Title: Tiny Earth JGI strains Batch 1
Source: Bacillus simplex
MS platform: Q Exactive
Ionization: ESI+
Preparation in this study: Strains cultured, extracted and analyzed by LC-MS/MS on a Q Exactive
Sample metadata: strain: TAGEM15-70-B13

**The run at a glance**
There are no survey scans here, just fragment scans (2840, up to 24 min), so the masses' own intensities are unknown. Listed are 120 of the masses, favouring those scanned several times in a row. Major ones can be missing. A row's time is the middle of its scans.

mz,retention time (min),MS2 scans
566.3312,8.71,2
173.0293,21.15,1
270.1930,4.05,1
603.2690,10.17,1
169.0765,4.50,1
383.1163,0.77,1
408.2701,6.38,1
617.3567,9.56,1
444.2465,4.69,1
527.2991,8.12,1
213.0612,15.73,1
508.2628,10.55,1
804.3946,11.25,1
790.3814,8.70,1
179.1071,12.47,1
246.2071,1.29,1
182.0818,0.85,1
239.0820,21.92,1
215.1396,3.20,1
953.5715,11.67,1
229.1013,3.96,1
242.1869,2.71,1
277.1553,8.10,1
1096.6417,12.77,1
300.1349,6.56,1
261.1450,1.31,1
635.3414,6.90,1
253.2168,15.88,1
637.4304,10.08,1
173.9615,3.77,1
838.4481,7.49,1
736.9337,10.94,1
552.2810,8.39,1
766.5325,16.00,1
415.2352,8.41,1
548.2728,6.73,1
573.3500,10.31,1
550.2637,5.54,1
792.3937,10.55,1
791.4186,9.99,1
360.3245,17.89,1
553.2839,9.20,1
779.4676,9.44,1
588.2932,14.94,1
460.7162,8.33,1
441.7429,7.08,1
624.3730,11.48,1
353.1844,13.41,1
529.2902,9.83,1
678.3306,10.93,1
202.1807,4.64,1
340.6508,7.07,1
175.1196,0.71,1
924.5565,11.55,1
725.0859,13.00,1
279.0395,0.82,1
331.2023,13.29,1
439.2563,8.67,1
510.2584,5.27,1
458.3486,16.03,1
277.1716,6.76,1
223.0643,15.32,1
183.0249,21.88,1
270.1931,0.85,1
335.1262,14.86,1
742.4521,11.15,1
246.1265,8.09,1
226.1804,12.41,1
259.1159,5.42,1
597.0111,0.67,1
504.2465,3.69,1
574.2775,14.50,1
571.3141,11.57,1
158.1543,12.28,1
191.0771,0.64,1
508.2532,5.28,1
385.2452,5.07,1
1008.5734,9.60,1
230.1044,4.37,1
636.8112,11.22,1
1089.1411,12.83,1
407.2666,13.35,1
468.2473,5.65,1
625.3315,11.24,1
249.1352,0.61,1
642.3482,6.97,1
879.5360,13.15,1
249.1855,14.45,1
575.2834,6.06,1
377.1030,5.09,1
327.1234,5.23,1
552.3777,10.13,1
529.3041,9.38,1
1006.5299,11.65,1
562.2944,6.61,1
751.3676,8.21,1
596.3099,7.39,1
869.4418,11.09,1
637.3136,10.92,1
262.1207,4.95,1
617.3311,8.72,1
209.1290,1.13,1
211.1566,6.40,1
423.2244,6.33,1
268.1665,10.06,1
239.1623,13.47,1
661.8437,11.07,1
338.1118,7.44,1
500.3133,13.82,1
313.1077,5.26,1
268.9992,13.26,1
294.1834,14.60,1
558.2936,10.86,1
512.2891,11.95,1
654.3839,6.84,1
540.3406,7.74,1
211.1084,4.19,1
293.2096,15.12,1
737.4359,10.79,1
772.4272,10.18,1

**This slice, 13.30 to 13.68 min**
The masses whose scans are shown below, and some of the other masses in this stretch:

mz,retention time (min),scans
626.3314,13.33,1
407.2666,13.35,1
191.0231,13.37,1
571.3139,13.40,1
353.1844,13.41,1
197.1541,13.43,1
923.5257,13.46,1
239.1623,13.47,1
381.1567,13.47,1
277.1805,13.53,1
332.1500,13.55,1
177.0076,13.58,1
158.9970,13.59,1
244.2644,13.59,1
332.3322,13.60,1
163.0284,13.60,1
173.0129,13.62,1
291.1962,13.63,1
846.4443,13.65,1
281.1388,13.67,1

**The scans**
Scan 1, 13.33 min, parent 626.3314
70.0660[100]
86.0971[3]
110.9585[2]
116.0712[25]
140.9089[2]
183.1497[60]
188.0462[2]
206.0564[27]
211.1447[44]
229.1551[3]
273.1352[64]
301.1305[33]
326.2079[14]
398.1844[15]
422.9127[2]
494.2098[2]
Peaks explained: 183.1497 C10H19N2O+, 70.0660 C4H8N+. Likely formula C31H43N7O7 ([M+H]+, ion C31H44N7O7+). (p = 0.83)

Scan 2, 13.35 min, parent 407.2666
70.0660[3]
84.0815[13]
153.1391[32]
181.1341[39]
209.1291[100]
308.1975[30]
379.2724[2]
Peaks explained: 209.1291 C11H17N2O2+, 181.1341 C10H17N2O+, 153.1391 C9H17N2+. Likely formula C21H34N4O4 ([M+H]+, ion C21H35N4O4+). (p = 0.90) Class: Carboxylic acids and derivatives.

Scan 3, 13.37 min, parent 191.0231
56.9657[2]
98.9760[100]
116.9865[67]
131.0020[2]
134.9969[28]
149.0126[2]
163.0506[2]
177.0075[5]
Reads as calcium adduct ion (CaC5H11O5+). (p = 0.88)

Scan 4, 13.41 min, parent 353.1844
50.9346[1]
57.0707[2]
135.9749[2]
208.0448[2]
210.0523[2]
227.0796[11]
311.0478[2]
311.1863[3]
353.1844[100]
Fragment formulas: 227.0796 C11H12N2NaO2+, 57.0707 C4H9+. [M+Na]+ of C19H26N2O3, probably Trp-C8:0, CCCCCCCC(=O)NC(Cc1c[nH]c2ccccc12)C(=O)O. (p = 0.77).
Possible structures for C19H26N2O3 [M+Na]+ (probability):
- Trp-C8:0, CCCCCCCC(=O)NC(Cc1c[nH]c2ccccc12)C(=O)O (77%)
- something else (23%)

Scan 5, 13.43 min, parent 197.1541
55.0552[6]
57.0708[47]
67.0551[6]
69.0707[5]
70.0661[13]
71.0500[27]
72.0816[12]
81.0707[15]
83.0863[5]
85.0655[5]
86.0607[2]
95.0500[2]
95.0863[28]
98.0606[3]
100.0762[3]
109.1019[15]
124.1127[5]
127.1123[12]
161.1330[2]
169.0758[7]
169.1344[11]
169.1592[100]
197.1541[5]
Neutral losses: CO to 169.1592. Fragments with one fitting formula: 169.1592 C11H21O+, 169.1344 C9H17N2O+, 127.1123 C8H15O+, 109.1019 C8H13+, 95.0863 C7H11+. Formula: undetermined. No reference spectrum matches.

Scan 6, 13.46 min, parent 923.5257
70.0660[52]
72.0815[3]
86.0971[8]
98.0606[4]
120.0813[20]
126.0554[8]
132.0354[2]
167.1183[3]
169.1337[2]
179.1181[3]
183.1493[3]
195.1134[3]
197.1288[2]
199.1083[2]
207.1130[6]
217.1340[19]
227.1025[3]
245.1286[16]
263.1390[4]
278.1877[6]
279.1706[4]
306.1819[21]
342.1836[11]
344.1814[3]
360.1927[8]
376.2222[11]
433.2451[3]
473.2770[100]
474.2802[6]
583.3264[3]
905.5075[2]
Fragments with one fitting formula: 126.0554 C6H8NO2+, 120.0813 C8H10N+, 86.0971 C5H12N+. Formula: undetermined. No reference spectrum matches.

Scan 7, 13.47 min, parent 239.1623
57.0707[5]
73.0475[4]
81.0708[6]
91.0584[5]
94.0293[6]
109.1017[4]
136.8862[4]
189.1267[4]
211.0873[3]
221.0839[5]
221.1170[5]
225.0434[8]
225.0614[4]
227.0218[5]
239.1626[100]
Reads as siloxane background ion. (p = 0.95)

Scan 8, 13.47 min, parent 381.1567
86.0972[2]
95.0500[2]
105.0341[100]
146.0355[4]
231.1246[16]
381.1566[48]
Fragments: 231.1246 C12H15N4O+, 105.0341 C7H5O+. Best ion formula, uncertain: C20H21N4O4+. (p = 0.64).
Possible structures for C20H20N4O4 [M+H]+ (probability):
- CCC(C)C(C(=O)O)N(C(=O)c1ccccc1)C(=O)c1cccc(N=[N+]=[N-])c1 (in silico) (12%)
- something else (88%)

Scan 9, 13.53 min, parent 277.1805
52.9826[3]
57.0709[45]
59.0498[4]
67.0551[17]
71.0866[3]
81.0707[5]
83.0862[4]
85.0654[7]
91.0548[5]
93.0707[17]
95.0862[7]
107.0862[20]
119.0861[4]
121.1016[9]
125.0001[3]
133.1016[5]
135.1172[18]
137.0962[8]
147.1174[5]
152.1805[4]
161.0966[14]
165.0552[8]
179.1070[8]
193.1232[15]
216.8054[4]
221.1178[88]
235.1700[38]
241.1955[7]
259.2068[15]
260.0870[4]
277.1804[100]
Neutral losses: C2H2O to 235.1700, C4H8 to 221.1178. Peaks explained: 235.1700 C15H23O2+, 221.1178 C13H17O3+, 135.1172 C10H15+, 107.0862 C8H11+, 67.0551 C5H7+, 57.0709 C4H9+. Likely formula C17H24O3 ([M+H]+, ion C17H25O3+). (p = 0.73).
Possible structures for C17H24O3 [M+H]+ (probability):
- 1-(3,5-ditert-butyl-4-hydroxyphenyl)propane-1,2-dione, CC(=O)C(=O)c1cc(C(C)(C)C)c(O)c(C(C)(C)C)c1 (7%)
- (2,6-ditert-butyl-4-formylphenyl) acetate, CC(=O)Oc1c(C(C)(C)C)cc(C=O)cc1C(C)(C)C (4%)
- 3,5-Di-tert-butyl-4-hydroxycinnamic acid, (E)-, CC(C)(C)c1cc(C=CC(=O)O)cc(C(C)(C)C)c1O (3%)
- something else (86%)

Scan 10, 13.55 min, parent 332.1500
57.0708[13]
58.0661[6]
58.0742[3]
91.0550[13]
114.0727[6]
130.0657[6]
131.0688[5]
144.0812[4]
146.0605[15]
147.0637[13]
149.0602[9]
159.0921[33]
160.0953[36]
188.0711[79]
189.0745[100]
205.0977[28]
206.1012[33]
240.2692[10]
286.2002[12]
The ion is C18H22NO5+. This scan alone may not settle the call.

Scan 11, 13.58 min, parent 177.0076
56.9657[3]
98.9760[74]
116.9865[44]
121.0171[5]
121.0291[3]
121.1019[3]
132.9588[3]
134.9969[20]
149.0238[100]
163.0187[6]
Reads as calcium adduct ion (CaC4H9O5+). (p = 0.91)

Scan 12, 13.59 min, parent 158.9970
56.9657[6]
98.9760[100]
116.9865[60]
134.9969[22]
Reads as inorganic or metal-containing ion. (p = 0.80)

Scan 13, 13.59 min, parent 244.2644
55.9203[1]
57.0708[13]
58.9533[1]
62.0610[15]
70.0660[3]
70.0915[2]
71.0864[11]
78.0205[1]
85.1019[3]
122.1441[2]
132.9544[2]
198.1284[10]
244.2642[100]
Fragments: 62.0610 C2H8NO+, 57.0708 C4H9+. Likely formula C15H33NO ([M+H]+, ion C15H34NO+). (p = 0.95).
Possible structures for C15H33NO [M+H]+ (probability):
- 2-(tridecan-2-ylamino)ethanol, CCCCCCCCCCCC(C)NCCO (15%)
- something else (85%)

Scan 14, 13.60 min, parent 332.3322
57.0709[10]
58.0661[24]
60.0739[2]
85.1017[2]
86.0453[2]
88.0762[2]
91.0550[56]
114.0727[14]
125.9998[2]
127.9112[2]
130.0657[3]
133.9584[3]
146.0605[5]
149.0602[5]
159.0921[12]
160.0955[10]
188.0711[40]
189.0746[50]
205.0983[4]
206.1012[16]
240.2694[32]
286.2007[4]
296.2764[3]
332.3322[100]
Assigned product ions: 240.2694 C16H34N+, 91.0550 C7H7+. [M]+ of C23H42N; probably Benzyl-dimethyl-tetradecylammonium, CCCCCCCCCCCCCC[N+](C)(C)Cc1ccccc1 or a near isomer.

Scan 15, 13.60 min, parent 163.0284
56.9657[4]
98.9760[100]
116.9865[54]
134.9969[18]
Reads as inorganic or metal-containing ion. (p = 0.80)

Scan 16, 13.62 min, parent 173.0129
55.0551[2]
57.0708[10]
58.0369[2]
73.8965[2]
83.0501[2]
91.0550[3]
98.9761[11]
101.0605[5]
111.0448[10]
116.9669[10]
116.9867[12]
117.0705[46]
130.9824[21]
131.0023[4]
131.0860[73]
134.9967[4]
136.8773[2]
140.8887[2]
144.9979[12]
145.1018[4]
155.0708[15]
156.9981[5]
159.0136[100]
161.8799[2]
Fragments with one fitting formula: 111.0448 C6H7O2+. Formula: undetermined. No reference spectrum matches.

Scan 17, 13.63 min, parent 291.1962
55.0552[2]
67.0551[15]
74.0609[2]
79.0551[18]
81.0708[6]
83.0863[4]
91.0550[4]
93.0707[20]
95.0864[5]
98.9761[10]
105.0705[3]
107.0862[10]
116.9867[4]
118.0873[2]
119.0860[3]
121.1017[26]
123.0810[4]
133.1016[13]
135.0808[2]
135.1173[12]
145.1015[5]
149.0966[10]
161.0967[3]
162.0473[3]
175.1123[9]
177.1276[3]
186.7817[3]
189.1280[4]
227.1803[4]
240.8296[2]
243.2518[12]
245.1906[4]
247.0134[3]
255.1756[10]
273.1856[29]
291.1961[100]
Fragment formulas: 273.1856 C18H25O2+, 133.1016 C10H13+, 121.1017 C9H13+, 93.0707 C7H9+, 79.0551 C6H7+, 67.0551 C5H7+. The ion is C18H27O3+. (p = 1.00)

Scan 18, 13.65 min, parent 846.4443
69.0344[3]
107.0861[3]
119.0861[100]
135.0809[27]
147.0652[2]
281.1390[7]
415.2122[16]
Fragments with one fitting formula: 135.0809 C9H11O+, 119.0861 C9H11+. Formula: undetermined. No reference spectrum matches.

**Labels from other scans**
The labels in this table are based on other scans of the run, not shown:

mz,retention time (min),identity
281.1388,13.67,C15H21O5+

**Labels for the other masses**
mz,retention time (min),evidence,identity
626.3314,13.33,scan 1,probably C31H43N7O7 [M+H]+
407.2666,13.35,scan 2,probably C21H34N4O4 [M+H]+
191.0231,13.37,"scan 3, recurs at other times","probably a calcium adduct ion (perhaps background, or a peak's tail)"
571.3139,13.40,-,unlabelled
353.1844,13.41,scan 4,"likely Trp-C8:0, C19H26N2O3 [M+Na]+"
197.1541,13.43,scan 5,unlabelled
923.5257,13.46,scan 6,unlabelled
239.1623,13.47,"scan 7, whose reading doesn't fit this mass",unlabelled
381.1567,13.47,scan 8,tentatively C20H21N4O4+
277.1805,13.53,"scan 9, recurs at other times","probably C17H24O3 [M+H]+ (perhaps background, or a peak's tail)"
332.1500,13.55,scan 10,probably C18H22NO5+
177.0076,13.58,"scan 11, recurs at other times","probably a calcium adduct ion (perhaps background, or a peak's tail)"
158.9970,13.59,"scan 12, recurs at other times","probably an inorganic or metal-containing ion (perhaps background, or a peak's tail)"
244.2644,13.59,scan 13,probably C15H33NO [M+H]+
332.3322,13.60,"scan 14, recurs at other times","likely Benzyl-dimethyl-tetradecylammonium or an isomer, C23H42N [M]+, usually a lab contaminant (perhaps background, or a peak's tail)"
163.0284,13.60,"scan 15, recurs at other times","probably an inorganic or metal-containing ion (perhaps background, or a peak's tail)"
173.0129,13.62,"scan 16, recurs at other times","unlabelled (perhaps background, or a peak's tail)"
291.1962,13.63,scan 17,C18H27O3+
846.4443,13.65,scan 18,unlabelled